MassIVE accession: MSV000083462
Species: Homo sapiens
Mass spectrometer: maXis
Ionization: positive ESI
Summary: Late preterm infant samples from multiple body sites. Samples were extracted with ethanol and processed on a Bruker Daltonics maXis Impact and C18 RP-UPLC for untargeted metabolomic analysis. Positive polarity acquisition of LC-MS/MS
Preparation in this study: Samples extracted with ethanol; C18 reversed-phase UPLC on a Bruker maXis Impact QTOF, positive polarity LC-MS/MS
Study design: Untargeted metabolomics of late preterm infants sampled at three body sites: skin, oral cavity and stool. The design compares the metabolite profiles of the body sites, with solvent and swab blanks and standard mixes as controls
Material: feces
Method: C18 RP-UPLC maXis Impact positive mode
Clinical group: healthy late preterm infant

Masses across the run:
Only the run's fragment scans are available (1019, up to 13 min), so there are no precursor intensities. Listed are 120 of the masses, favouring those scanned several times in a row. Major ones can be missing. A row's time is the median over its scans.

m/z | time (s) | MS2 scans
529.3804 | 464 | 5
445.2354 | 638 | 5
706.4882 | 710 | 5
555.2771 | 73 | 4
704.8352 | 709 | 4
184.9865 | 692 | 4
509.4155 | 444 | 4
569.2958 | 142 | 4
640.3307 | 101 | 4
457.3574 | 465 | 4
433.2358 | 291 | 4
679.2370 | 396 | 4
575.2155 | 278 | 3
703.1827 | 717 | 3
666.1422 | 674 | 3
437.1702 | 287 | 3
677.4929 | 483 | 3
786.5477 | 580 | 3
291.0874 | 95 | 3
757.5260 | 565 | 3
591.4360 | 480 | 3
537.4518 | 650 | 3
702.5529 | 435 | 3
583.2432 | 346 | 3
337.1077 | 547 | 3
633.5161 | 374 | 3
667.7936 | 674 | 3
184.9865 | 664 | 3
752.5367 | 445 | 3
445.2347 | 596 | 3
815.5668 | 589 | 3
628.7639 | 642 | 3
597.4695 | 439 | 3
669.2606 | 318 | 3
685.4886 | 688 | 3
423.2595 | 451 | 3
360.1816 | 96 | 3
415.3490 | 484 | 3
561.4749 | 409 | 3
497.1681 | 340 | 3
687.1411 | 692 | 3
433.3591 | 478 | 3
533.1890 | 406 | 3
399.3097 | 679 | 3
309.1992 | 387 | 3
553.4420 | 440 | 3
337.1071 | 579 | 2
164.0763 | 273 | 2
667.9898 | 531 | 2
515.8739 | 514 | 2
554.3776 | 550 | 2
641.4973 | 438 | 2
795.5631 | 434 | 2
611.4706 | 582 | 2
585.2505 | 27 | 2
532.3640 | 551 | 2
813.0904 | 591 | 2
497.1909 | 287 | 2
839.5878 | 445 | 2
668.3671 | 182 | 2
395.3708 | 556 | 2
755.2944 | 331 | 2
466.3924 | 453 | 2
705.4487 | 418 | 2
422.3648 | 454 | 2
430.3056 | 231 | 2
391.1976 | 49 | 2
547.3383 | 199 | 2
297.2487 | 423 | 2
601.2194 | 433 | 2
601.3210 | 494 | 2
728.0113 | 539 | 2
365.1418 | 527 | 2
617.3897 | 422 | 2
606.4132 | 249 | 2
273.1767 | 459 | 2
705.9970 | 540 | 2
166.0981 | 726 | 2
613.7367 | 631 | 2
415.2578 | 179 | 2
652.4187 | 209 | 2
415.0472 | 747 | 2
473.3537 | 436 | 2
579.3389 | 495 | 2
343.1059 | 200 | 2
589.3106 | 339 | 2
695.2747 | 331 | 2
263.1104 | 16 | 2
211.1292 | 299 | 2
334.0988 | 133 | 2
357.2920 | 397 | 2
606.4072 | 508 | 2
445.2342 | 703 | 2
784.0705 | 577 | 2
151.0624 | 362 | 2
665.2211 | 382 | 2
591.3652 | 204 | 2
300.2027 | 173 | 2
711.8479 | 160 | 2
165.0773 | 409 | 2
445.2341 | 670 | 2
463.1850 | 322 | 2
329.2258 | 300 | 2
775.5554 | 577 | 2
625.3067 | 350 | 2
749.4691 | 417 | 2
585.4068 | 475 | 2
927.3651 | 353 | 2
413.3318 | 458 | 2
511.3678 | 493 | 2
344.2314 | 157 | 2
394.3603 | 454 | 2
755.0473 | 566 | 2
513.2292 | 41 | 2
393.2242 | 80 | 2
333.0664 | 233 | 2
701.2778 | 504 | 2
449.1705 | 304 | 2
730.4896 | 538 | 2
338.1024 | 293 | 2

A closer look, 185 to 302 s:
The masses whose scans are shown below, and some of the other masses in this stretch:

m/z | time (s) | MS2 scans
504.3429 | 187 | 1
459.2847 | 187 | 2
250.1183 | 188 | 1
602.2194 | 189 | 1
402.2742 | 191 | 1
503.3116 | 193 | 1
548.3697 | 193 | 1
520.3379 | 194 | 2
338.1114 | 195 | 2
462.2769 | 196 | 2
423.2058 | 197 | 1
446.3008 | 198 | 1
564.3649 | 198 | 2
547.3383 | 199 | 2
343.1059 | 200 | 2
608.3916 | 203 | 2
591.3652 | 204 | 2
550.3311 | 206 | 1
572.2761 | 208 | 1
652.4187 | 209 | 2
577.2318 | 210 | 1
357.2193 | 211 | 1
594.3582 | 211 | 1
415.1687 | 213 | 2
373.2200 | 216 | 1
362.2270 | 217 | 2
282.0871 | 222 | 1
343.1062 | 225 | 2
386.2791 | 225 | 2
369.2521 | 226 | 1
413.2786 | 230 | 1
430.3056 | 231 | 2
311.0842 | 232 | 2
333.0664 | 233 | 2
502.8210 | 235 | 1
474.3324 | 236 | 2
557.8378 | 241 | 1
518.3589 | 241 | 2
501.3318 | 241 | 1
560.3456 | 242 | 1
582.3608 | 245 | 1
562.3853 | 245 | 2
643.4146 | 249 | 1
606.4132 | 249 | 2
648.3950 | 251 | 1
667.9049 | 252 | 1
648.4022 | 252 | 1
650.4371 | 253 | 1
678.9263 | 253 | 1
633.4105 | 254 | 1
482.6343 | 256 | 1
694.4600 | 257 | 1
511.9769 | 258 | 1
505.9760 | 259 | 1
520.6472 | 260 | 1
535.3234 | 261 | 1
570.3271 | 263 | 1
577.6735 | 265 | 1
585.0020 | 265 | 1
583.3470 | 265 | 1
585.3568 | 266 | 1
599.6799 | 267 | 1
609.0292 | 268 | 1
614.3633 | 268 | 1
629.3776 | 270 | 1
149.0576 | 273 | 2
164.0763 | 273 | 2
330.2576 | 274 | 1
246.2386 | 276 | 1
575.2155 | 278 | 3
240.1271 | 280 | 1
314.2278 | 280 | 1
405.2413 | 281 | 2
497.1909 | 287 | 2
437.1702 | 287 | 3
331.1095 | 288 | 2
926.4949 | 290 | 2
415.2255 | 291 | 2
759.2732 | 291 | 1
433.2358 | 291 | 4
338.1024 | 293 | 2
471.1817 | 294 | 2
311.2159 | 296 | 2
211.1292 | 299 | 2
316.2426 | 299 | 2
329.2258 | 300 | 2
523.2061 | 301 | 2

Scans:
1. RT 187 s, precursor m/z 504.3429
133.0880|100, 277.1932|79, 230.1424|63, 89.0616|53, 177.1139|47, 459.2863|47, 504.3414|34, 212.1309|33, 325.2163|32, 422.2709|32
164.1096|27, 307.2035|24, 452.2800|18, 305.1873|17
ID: Ion formula C22H50NO11+; adduct and structure open. Class: Organooxygen compounds. This scan alone may not settle the call.
Peaks: 89.0616: C4H9O2+; 133.0880: C6H13O3+; 177.1139: C8H17O4+; 212.1309: C11H18NO3+; 277.1932: C21H25+; 422.2709: C20H40NO8+; 459.2863: C20H43O11+ (C2H7N lost); 504.3414: C22H50NO11+ (precursor)

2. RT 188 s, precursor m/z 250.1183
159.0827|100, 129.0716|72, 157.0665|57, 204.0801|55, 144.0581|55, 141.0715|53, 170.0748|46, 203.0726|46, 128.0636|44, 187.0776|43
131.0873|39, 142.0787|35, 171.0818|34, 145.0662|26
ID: Best ion formula, uncertain: C14H17O4+. The selected precursor is its M+1 isotope peak.

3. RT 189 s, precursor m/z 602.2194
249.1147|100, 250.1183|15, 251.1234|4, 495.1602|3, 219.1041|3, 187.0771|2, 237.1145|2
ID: Best ion formula, uncertain: C29H33N5NaO8+. This ion alone may not settle the call.

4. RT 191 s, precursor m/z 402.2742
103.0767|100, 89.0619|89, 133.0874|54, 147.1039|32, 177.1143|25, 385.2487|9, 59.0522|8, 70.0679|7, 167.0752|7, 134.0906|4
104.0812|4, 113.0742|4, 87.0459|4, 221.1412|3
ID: Ion formula C17H40NO9+; adduct and structure open. Class: Organooxygen compounds.
Peaks: 103.0767: C5H11O2+; 133.0874: C6H13O3+; 177.1143: C8H17O4+

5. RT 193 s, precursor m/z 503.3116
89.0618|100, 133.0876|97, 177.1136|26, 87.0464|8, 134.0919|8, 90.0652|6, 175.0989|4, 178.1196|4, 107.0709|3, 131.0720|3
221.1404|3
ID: C22H46O12, seen as [M+H]+; assigned to undecaethylene glycol, OCCOCCOCCOCCOCCOCCOCCOCCOCCOCCOCCO. Class: Organooxygen compounds.
Chance of each structure for C22H46O12 [M+H]+: undecaethylene glycol, OCCOCCOCCOCCOCCOCCOCCOCCOCCOCCOCCO (96%); none of these (4%)
Peaks: 89.0618: C4H9O2+; 133.0876: C6H13O3+; 177.1136: C8H17O4+

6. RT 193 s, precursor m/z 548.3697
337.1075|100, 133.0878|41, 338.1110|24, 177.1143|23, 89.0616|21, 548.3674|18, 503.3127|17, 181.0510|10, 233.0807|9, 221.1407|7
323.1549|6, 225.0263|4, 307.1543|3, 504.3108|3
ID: Best ion formula, uncertain: C24H54NO12+. This scan alone may not settle the call. Some main peaks are unassigned, so the spectrum may be mixed.

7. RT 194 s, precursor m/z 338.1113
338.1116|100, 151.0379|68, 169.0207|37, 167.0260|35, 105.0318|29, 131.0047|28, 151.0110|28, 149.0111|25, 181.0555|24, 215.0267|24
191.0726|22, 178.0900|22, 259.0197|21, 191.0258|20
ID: Best ion formula, uncertain: C18H18NaO5+. The selected precursor is its M+1 isotope peak.

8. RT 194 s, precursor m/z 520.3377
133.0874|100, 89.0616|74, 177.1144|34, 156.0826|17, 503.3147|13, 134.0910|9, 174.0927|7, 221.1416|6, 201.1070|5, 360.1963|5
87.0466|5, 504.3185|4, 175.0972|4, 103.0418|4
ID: Comes out with scan 5, and together they fit one molecule, C22H46O12, as [M+H]+ there and [M+NH4]+ here. That would make the ion C22H50NO12+.
Peaks: 89.0616: C4H9O2+; 133.0874: C6H13O3+; 156.0826: C11H10N+; 174.0927: C11H12NO+; 175.0972: C8H15O4+

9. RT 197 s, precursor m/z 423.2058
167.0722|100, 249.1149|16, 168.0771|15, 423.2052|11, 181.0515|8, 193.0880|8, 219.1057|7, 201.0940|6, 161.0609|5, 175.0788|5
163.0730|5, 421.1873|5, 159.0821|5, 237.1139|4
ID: Ion C22H31O8+, likely [M+H]+ of C22H30O8; structure open. This scan alone may not settle the call.
Chance of each structure for C22H30O8 [M+H]+: 5,5'-Dimethoxysecoisolariciresinol, COc1cc(CC(CO)C(CO)Cc2cc(OC)c(O)c(OC)c2)cc(OC)c1O (46%); COc1cc(CC(O)C(O)CC(O)CCc2cc(OC)c(O)c(OC)c2)ccc1O (3%); none of these (51%)
Peaks: 159.0821: C11H11O+; 161.0609: C10H9O2+; 167.0722: C9H11O3+; 181.0515: C9H9O4+; 193.0880: C11H13O3+; 237.1139: C13H17O4+; 249.1149: C14H17O4+; 423.2052: C22H31O8+ (precursor)

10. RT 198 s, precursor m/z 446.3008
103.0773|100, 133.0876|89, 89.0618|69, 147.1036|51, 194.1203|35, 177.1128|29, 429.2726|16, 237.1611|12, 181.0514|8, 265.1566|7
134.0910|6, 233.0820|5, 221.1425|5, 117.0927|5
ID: [M+NH4]+ of C19H40O10, probably nonaethylene glycol monomethyl ether, COCCOCCOCCOCCOCCOCCOCCOCCOCCO. Class: Organooxygen compounds.
Chance of each structure for C19H40O10 [M+NH4]+: nonaethylene glycol monomethyl ether, COCCOCCOCCOCCOCCOCCOCCOCCOCCO (71%); none of these (29%)
Peaks: 89.0618: C4H9O2+; 103.0773: C5H11O2+; 117.0927: C6H13O2+; 133.0876: C6H13O3+; 147.1036: C7H15O3+; 177.1128: C8H17O4+; 181.0514: C9H9O4+; 429.2726: C19H41O10+ (NH3 lost)

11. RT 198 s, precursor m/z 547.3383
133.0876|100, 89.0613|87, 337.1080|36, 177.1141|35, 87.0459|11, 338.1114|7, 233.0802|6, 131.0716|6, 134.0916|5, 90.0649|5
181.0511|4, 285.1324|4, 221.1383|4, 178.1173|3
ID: [M+H]+ of C24H50O13, probably dodecaethylene glycol, OCCOCCOCCOCCOCCOCCOCCOCCOCCOCCOCCOCCO. Class: Organooxygen compounds.
Chance of each structure for C24H50O13 [M+H]+: dodecaethylene glycol, OCCOCCOCCOCCOCCOCCOCCOCCOCCOCCOCCOCCO (78%); none of these (22%)
Peaks: 87.0459: C4H7O2+; 89.0613: C4H9O2+; 131.0716: C6H11O3+; 133.0876: C6H13O3+; 177.1141: C8H17O4+; 181.0511: C9H9O4+; 233.0802: C13H13O4+; 285.1324: C14H21O6+

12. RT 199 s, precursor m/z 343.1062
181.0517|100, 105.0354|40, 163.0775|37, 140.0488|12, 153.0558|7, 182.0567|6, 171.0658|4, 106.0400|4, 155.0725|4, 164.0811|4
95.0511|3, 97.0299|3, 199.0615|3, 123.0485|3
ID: Tentatively COc1cc(C(=O)OCC2OC(O)C(O)C(O)C2O)cc(OC)c1O or a related isomer (C15H20O10, [M+H-H2O]+).
Chance of each structure for C15H20O10 [M+H-H2O]+: COc1cc(C(=O)OCC2OC(O)C(O)C(O)C2O)cc(OC)c1O (30%); Benzoic acid + 1O, 2MeO, O-Hex, COc1cc(C(=O)OC2OC(CO)C(O)C(O)C2O)cc(OC)c1O (8%); COc1cc(C(=O)OC2C(O)OC(CO)C(O)C2O)cc(OC)c1O (5%); COc1cc(C(=O)OC2C(O)C(O)OC(CO)C2O)cc(OC)c1O (in silico) (4%); none of these (53%)
Peaks: 105.0354: C7H5O+; 153.0558: C8H9O3+; 163.0775: C10H11O2+; 171.0658: C8H11O4+; 181.0517: C9H9O4+

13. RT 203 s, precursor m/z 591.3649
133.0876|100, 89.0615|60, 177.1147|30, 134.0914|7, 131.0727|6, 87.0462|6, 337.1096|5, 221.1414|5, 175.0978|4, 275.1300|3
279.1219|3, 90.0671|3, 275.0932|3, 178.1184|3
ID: C26H54O14, seen as [M+H]+; assigned to HO-PEG13-OH, OCCOCCOCCOCCOCCOCCOCCOCCOCCOCCOCCOCCOCCO. Class: Organooxygen compounds.
Chance of each structure for C26H54O14 [M+H]+: HO-PEG13-OH, OCCOCCOCCOCCOCCOCCOCCOCCOCCOCCOCCOCCOCCO (94%); none of these (6%)
Peaks: 89.0615: C4H9O2+; 133.0876: C6H13O3+; 175.0978: C8H15O4+

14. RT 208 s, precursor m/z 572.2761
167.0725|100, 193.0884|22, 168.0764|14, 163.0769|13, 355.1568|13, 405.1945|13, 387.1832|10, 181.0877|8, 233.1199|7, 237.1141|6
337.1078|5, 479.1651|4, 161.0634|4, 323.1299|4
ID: Ion formula C27H42NO12+; adduct and structure open. Class: Lignan glycosides.
Peaks: 163.0769: C10H11O2+; 181.0877: C10H13O3+; 237.1141: C13H17O4+; 355.1568: C14H27O10+; 387.1832: C15H31O11+

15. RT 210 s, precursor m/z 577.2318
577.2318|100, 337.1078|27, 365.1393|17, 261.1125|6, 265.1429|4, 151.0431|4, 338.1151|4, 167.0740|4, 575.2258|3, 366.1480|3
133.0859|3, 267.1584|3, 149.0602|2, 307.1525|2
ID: Tentatively Ssioriside, COc1cc(CC(CO)C(COC2OCC(O)C(O)C2O)Cc2cc(OC)c(O)c(OC)c2)cc(OC)c1O or a related isomer (C27H38O12, [M+Na]+). This ion alone may not settle the call.
Peaks: 133.0859: C6H13O3+; 149.0602: C9H9O2+

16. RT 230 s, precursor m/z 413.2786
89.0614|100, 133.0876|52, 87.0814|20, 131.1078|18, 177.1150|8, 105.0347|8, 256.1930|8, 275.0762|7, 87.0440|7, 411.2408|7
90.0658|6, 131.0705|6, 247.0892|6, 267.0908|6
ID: Ion C19H41O9+, likely [M+H]+ of C19H40O9; structure open. Class: Organooxygen compounds.
Chance of each structure for C19H40O9 [M+H]+: CCCOCCOCCOCCOCCOCCOCCOCCOCCO (11%); CC(C)OCCOCCOCCOCCOCCOCCOCCOCCO (4%); none of these (85%)
Peaks: 87.0440: C4H7O2+; 87.0814: C5H11O+; 89.0614: C4H9O2+; 105.0347: C7H5O+; 131.0705: C6H11O3+; 131.1078: C7H15O2+; 133.0876: C6H13O3+

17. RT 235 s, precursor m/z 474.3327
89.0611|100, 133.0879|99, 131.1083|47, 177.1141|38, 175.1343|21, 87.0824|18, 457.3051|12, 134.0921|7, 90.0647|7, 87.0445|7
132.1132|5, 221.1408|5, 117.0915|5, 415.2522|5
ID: Ion C21H48NO10+, likely [M+NH4]+ of C21H44O10; structure open.
Chance of each structure for C21H44O10 [M+NH4]+: CCCOCCOCCOCCOCCOCCOCCOCCOCCOCCO (44%); CC(C)OCCOCCOCCOCCOCCOCCOCCOCCOCCO (14%); CC(C)C(O)COCCOCCOCCOCCOCCOCCOCCOCCO (4%); none of these (38%)
Peaks: 87.0445: C4H7O2+; 87.0824: C5H11O+; 89.0611: C4H9O2+; 117.0915: C6H13O2+; 131.1083: C7H15O2+; 133.0879: C6H13O3+; 175.1343: C9H19O3+; 177.1141: C8H17O4+; 415.2522: C18H39O10+ (C3H9N lost); 457.3051: C21H45O10+ (NH3 lost)

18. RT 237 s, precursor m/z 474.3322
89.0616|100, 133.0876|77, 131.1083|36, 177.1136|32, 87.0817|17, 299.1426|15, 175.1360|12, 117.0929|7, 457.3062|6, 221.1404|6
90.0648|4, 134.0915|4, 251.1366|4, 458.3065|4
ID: Ion C21H48NO10+, likely [M+NH4]+ of C21H44O10; structure open. Class: Organooxygen compounds.
Peaks: 87.0817: C5H11O+; 89.0616: C4H9O2+; 117.0929: C6H13O2+; 131.1083: C7H15O2+; 133.0876: C6H13O3+; 177.1136: C8H17O4+; 221.1404: C10H21O5+; 457.3062: C21H45O10+ (NH3 lost)

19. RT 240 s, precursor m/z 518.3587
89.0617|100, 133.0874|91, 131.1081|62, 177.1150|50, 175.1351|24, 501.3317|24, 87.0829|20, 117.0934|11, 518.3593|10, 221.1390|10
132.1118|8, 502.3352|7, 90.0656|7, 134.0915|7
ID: Ion formula C23H52NO11+; adduct and structure open. Class: Organooxygen compounds.
Peaks: 89.0617: C4H9O2+; 131.1081: C7H15O2+; 133.0874: C6H13O3+; 221.1390: C10H21O5+; 501.3317: C23H49O11+ (NH3 lost); 518.3593: C23H52NO11+ (precursor)

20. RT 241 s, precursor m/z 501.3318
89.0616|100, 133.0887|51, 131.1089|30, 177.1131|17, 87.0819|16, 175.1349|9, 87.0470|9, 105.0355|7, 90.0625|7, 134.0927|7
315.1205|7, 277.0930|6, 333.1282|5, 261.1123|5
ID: Best ion formula, uncertain: C23H49O11+. This ion alone may not settle the call.
Peaks: 87.0819: C5H11O+; 89.0616: C4H9O2+; 105.0355: C7H5O+; 175.1349: C9H19O3+; 177.1131: C8H17O4+; 261.1123: C15H17O4+

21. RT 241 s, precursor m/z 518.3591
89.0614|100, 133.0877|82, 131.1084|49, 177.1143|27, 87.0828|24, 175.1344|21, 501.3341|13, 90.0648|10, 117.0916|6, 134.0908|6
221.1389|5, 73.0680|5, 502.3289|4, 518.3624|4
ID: Ion C23H52NO11+, likely [M+NH4]+ of C23H48O11; structure open. Class: Organooxygen compounds.
Chance of each structure for C23H48O11 [M+NH4]+: CCCOCCOCCOCCOCCOCCOCCOCCOCCOCCOCCO (22%); CC(C)OCCOCCOCCOCCOCCOCCOCCOCCOCCOCCO (18%); none of these (60%)
Peaks: 89.0614: C4H9O2+; 117.0916: C6H13O2+; 131.1084: C7H15O2+; 133.0877: C6H13O3+; 175.1344: C9H19O3+; 177.1143: C8H17O4+; 221.1389: C10H21O5+; 502.3289: C22H48NO11+ (CH4 lost)

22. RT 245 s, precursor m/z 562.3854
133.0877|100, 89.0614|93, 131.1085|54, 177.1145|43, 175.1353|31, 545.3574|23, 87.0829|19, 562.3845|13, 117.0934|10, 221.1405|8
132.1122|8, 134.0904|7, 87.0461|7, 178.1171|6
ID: Ion formula C25H56NO12+; adduct and structure open. Class: Organooxygen compounds.
Peaks: 87.0461: C4H7O2+; 89.0614: C4H9O2+; 131.1085: C7H15O2+; 133.0877: C6H13O3+; 221.1405: C10H21O5+; 545.3574: C25H53O12+ (NH3 lost); 562.3845: C25H56NO12+ (precursor)

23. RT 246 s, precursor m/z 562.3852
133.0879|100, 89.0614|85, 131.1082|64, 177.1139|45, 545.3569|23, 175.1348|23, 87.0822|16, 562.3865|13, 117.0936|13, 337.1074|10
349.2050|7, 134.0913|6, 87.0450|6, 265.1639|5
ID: Ion C25H56NO12+, likely [M+NH4]+ of C25H52O12; structure open. Class: Organooxygen compounds.
Chance of each structure for C25H52O12 [M+NH4]+: CCCOCCOCCOCCOCCOCCOCCOCCOCCOCCOCCOCCO (43%); CC(C)OCCOCCOCCOCCOCCOCCOCCOCCOCCOCCOCCO (24%); none of these (33%)
Peaks: 87.0450: C4H7O2+; 87.0822: C5H11O+; 89.0614: C4H9O2+; 131.1082: C7H15O2+; 133.0879: C6H13O3+; 175.1348: C9H19O3+; 177.1139: C8H17O4+; 265.1639: C12H25O6+; 545.3569: C25H53O12+ (NH3 lost); 562.3865: C25H56NO12+ (precursor)

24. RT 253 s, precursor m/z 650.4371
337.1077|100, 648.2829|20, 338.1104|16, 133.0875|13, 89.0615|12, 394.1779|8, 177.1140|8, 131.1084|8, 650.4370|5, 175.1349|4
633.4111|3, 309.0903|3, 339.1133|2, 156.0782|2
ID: Low-mass fragments fit 89.0615 C4H9O2+. Candidate ion formulas, none certain: C33H65NO9P+ 0.22. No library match.

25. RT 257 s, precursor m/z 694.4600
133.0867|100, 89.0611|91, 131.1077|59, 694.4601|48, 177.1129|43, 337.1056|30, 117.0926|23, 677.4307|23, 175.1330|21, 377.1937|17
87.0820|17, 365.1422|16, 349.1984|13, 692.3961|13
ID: Best ion formula, uncertain: C31H68NO15+.
Chance of each structure for C31H64O15 [M+NH4]+: CCCOCCOCCOCCOCCOCCOCCOCCOCCOCCOCCOCCOCCOCCOCCO (26%); none of these (74%)
Peaks: 87.0820: C5H11O+; 89.0611: C4H9O2+; 117.0926: C6H13O2+; 131.1077: C7H15O2+; 133.0867: C6H13O3+; 175.1330: C9H19O3+; 177.1129: C8H17O4+; 677.4307: C31H65O15+ (NH3 lost); 694.4601: C31H68NO15+ (precursor)

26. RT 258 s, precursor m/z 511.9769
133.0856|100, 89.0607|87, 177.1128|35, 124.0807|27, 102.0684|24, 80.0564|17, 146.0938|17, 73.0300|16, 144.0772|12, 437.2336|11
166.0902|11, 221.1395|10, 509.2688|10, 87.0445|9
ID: Low-mass fragments fit 89.0607 C4H9O2+, 87.0445 C4H7O2+, 73.0300 C3H5O2+. Commonly read as 89.0607 (polyethylene glycol unit), though other structures fit. No formula scored well. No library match.

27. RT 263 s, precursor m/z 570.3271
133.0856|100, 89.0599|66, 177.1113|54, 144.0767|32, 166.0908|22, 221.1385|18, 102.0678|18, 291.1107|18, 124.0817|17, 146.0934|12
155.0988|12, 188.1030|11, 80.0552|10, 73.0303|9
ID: Low-mass fragments fit 89.0599 C4H9O2+, 73.0303 C3H5O2+. Commonly read as 89.0599 (polyethylene glycol unit), though other structures fit. No formula scored well. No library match.

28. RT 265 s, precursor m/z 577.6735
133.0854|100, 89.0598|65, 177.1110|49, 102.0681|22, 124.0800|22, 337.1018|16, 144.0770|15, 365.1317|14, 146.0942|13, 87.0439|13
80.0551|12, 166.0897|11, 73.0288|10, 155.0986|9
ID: Low-mass fragments fit 89.0598 C4H9O2+, 87.0439 C4H7O2+, 73.0288 C3H5O2+. Commonly read as 89.0598 (polyethylene glycol unit), though other structures fit. No formula scored well. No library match.

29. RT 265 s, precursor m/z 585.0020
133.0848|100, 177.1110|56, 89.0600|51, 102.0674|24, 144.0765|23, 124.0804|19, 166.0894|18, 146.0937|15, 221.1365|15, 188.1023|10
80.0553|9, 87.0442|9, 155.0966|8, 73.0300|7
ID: Low-mass fragments fit 89.0600 C4H9O2+, 87.0442 C4H7O2+, 73.0300 C3H5O2+. Commonly read as 89.0600 (polyethylene glycol unit), though other structures fit. No formula scored well. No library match.

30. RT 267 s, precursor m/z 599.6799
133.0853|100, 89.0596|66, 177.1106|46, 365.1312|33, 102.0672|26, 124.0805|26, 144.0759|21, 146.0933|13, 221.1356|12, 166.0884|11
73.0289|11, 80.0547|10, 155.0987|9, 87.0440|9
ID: Low-mass fragments fit 89.0596 C4H9O2+, 87.0440 C4H7O2+, 73.0289 C3H5O2+. Commonly read as 89.0596 (polyethylene glycol unit), though other structures fit. No formula scored well. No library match.

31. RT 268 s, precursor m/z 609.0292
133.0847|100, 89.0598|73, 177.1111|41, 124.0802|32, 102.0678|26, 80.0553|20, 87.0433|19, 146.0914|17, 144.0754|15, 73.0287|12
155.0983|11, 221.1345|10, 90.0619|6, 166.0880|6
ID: Low-mass fragments fit 144.0754 C5H10N3O2+, 89.0598 C4H9O2+, 87.0433 C4H7O2+, 73.0287 C3H5O2+. Commonly read as 89.0598 (polyethylene glycol unit), though other structures fit. No formula scored well. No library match.

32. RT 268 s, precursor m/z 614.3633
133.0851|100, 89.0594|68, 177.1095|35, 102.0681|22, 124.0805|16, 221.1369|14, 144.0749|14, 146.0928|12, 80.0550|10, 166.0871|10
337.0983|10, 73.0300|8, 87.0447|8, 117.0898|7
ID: Low-mass fragments fit 89.0594 C4H9O2+, 87.0447 C4H7O2+, 73.0300 C3H5O2+. Commonly read as 89.0594 (polyethylene glycol unit), though other structures fit. No formula scored well. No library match.

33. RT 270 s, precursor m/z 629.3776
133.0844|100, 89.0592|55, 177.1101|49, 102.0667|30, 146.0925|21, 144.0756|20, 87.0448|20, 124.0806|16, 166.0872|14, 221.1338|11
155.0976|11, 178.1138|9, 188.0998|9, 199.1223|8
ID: Low-mass fragments fit 89.0592 C4H9O2+, 87.0448 C4H7O2+. Commonly read as 89.0592 (polyethylene glycol unit), though other structures fit. No formula scored well. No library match.

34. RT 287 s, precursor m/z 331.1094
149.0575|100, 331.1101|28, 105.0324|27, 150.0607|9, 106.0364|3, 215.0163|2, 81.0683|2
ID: Formula only (level 4): C17H15FN2O4, [M+H]+.
Peaks: 105.0324: C7H5O+; 149.0575: C4H9N2O4+; 331.1101: C17H16FN2O4+ (precursor)

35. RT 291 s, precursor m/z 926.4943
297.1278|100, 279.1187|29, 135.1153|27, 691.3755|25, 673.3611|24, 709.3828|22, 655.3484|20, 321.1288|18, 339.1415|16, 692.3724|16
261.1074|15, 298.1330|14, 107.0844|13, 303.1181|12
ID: No formula scored well. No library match. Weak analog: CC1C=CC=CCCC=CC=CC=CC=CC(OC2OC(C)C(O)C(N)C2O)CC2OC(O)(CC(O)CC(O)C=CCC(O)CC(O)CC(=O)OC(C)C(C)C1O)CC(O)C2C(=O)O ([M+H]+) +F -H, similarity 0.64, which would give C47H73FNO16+.

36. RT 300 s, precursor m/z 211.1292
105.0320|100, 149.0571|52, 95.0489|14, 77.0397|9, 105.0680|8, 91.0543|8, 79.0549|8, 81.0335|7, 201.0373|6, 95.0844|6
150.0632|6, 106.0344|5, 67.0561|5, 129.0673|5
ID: Low-mass fragments fit 79.0549 C6H7+, 67.0561 C5H7+. No formula scored well. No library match.

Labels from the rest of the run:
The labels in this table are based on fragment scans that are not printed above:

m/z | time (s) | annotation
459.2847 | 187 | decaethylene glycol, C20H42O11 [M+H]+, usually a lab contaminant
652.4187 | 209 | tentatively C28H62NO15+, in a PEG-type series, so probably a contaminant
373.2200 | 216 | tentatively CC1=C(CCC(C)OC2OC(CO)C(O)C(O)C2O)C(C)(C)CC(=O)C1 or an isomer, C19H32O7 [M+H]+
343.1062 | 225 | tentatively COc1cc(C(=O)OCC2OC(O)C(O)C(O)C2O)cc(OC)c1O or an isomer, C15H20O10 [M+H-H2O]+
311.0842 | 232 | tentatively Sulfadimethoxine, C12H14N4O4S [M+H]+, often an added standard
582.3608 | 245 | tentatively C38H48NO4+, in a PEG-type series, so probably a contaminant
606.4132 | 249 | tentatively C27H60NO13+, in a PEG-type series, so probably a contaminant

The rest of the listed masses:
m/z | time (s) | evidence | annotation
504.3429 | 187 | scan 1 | probably C22H50NO11+
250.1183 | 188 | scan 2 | perhaps an isotope peak of C14H17O4+
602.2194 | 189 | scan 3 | tentatively C29H33N5NaO8+
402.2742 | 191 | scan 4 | C17H40NO9+, in a PEG-type series, so probably a contaminant
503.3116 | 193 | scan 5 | undecaethylene glycol, C22H46O12 [M+H]+, usually a lab contaminant
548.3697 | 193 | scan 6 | tentatively C24H54NO12+ (the spectrum may be mixed)
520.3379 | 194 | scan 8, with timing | probably [M+NH4]+ of the molecule that gives 503.3116 (undecaethylene glycol), usually a lab contaminant
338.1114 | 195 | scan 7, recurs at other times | perhaps an isotope peak of C18H18NaO5+ (perhaps background, or a peak's tail)
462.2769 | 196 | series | probably an ethoxylated polymer, one of a series with steps of C2H4O
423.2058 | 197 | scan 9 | probably C22H30O8 [M+H]+
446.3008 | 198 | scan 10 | likely nonaethylene glycol monomethyl ether, C19H40O10 [M+NH4]+, usually a lab contaminant
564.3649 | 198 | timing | probably [M+NH4]+ of the molecule that gives 547.3383 (likely dodecaethylene glycol), usually a lab contaminant
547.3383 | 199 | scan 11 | likely dodecaethylene glycol, C24H50O13 [M+H]+, usually a lab contaminant
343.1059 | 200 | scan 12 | tentatively COc1cc(C(=O)OCC2OC(O)C(O)C(O)C2O)cc(OC)c1O or an isomer, C15H20O10 [M+H-H2O]+
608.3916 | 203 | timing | probably [M+NH4]+ of the molecule that gives 591.3652 (HO-PEG13-OH), usually a lab contaminant
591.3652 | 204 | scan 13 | HO-PEG13-OH, C26H54O14 [M+H]+, usually a lab contaminant
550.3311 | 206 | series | probably an ethoxylated polymer, one of a series with steps of C2H4O
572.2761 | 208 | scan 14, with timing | probably [M+NH4]+ of the molecule that gives 577.2318 (tentatively Ssioriside or an isomer)
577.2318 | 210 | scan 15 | tentatively Ssioriside or an isomer, C27H38O12 [M+Na]+
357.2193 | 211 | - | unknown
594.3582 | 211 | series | probably an ethoxylated polymer, one of a series with steps of C2H4O
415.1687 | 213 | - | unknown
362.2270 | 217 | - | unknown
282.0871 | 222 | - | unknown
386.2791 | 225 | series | probably an ethoxylated polymer, one of a series with steps of C2H4O
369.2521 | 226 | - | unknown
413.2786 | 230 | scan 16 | probably C19H40O9 [M+H]+
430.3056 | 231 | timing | probably [M+NH4]+ of the molecule that gives 413.2786 (C19H40O9)
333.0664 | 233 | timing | probably [M+Na]+ of the molecule that gives 311.0842 (tentatively Sulfadimethoxine), often an added standard
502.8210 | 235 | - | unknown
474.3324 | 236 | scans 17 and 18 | probably C21H44O10 [M+NH4]+, in a PEG-type series, so probably a contaminant
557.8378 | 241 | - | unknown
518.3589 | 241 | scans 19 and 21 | probably C23H48O11 [M+NH4]+, in a PEG-type series, so probably a contaminant
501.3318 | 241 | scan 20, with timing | probably [M+H]+ of the molecule that gives 518.3589 (C23H48O11), in a PEG-type series, so probably a contaminant
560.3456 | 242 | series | probably an ethoxylated polymer, one of a series with steps of C2H4O
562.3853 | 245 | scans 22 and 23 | probably C25H52O12 [M+NH4]+, in a PEG-type series, so probably a contaminant
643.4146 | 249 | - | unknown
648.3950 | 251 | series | probably an ethoxylated polymer, one of a series with steps of C2H4O
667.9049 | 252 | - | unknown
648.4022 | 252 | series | probably an ethoxylated polymer, one of a series with steps of C2H4O
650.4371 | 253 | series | probably an ethoxylated polymer, one of a series with steps of C2H4O
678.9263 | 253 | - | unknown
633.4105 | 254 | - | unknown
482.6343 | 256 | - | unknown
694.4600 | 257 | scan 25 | tentatively C31H68NO15+, in a PEG-type series, so probably a contaminant
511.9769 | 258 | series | probably an ethoxylated polymer, one of a series with steps of C2H4O
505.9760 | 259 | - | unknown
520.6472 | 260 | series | probably an ethoxylated polymer, one of a series with steps of C2H4O
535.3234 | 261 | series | probably an ethoxylated polymer, one of a series with steps of C2H4O
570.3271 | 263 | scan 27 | unknown
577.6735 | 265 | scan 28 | unknown
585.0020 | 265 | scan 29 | unknown
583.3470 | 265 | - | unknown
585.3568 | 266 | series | probably an ethoxylated polymer, one of a series with steps of C2H4O
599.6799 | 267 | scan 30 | unknown
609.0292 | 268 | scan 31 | unknown
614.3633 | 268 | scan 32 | unknown
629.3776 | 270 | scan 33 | unknown
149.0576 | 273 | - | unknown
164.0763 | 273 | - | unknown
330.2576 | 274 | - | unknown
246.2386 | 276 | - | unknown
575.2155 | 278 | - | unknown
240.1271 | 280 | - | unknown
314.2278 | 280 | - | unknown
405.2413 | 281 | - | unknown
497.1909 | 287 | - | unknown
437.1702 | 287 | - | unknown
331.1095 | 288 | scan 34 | probably C17H15FN2O4 [M+H]+
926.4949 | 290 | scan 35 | unknown
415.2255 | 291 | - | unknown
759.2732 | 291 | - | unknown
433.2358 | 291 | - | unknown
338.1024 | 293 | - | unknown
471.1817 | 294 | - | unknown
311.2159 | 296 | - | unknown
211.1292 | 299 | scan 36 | unknown
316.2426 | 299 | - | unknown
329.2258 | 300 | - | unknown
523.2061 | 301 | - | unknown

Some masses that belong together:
- At 193 s, 2 masses probably come from one molecule, undecaethylene glycol (C22H46O12), usually a lab contaminant: 503.3116 [M+H]+ and 520.3379 [M+NH4]+.
- At 199 s, 2 masses probably come from one molecule, likely dodecaethylene glycol (C24H50O13), usually a lab contaminant: 547.3383 [M+H]+ and 564.3649 [M+NH4]+.
- At 204 s, 2 masses probably come from one molecule, HO-PEG13-OH (C26H54O14), usually a lab contaminant: 591.3652 [M+H]+ and 608.3916 [M+NH4]+.
- At 210 s, 2 masses probably come from one molecule, tentatively Ssioriside or an isomer (C27H38O12): 577.2318 [M+Na]+ and 572.2761 [M+NH4]+.
- At 230 s, 2 masses probably come from one molecule, C19H40O9: 413.2786 [M+H]+ and 430.3056 [M+NH4]+.
- At 232 s, 2 masses probably come from one molecule, tentatively Sulfadimethoxine (C12H14N4O4S), often an added standard: 311.0842 [M+H]+ and 333.0664 [M+Na]+.
- At 241 s, 2 masses probably come from one molecule, C23H48O11, in a PEG-type series, so probably a contaminant: 518.3589 [M+NH4]+ and 501.3318 [M+H]+.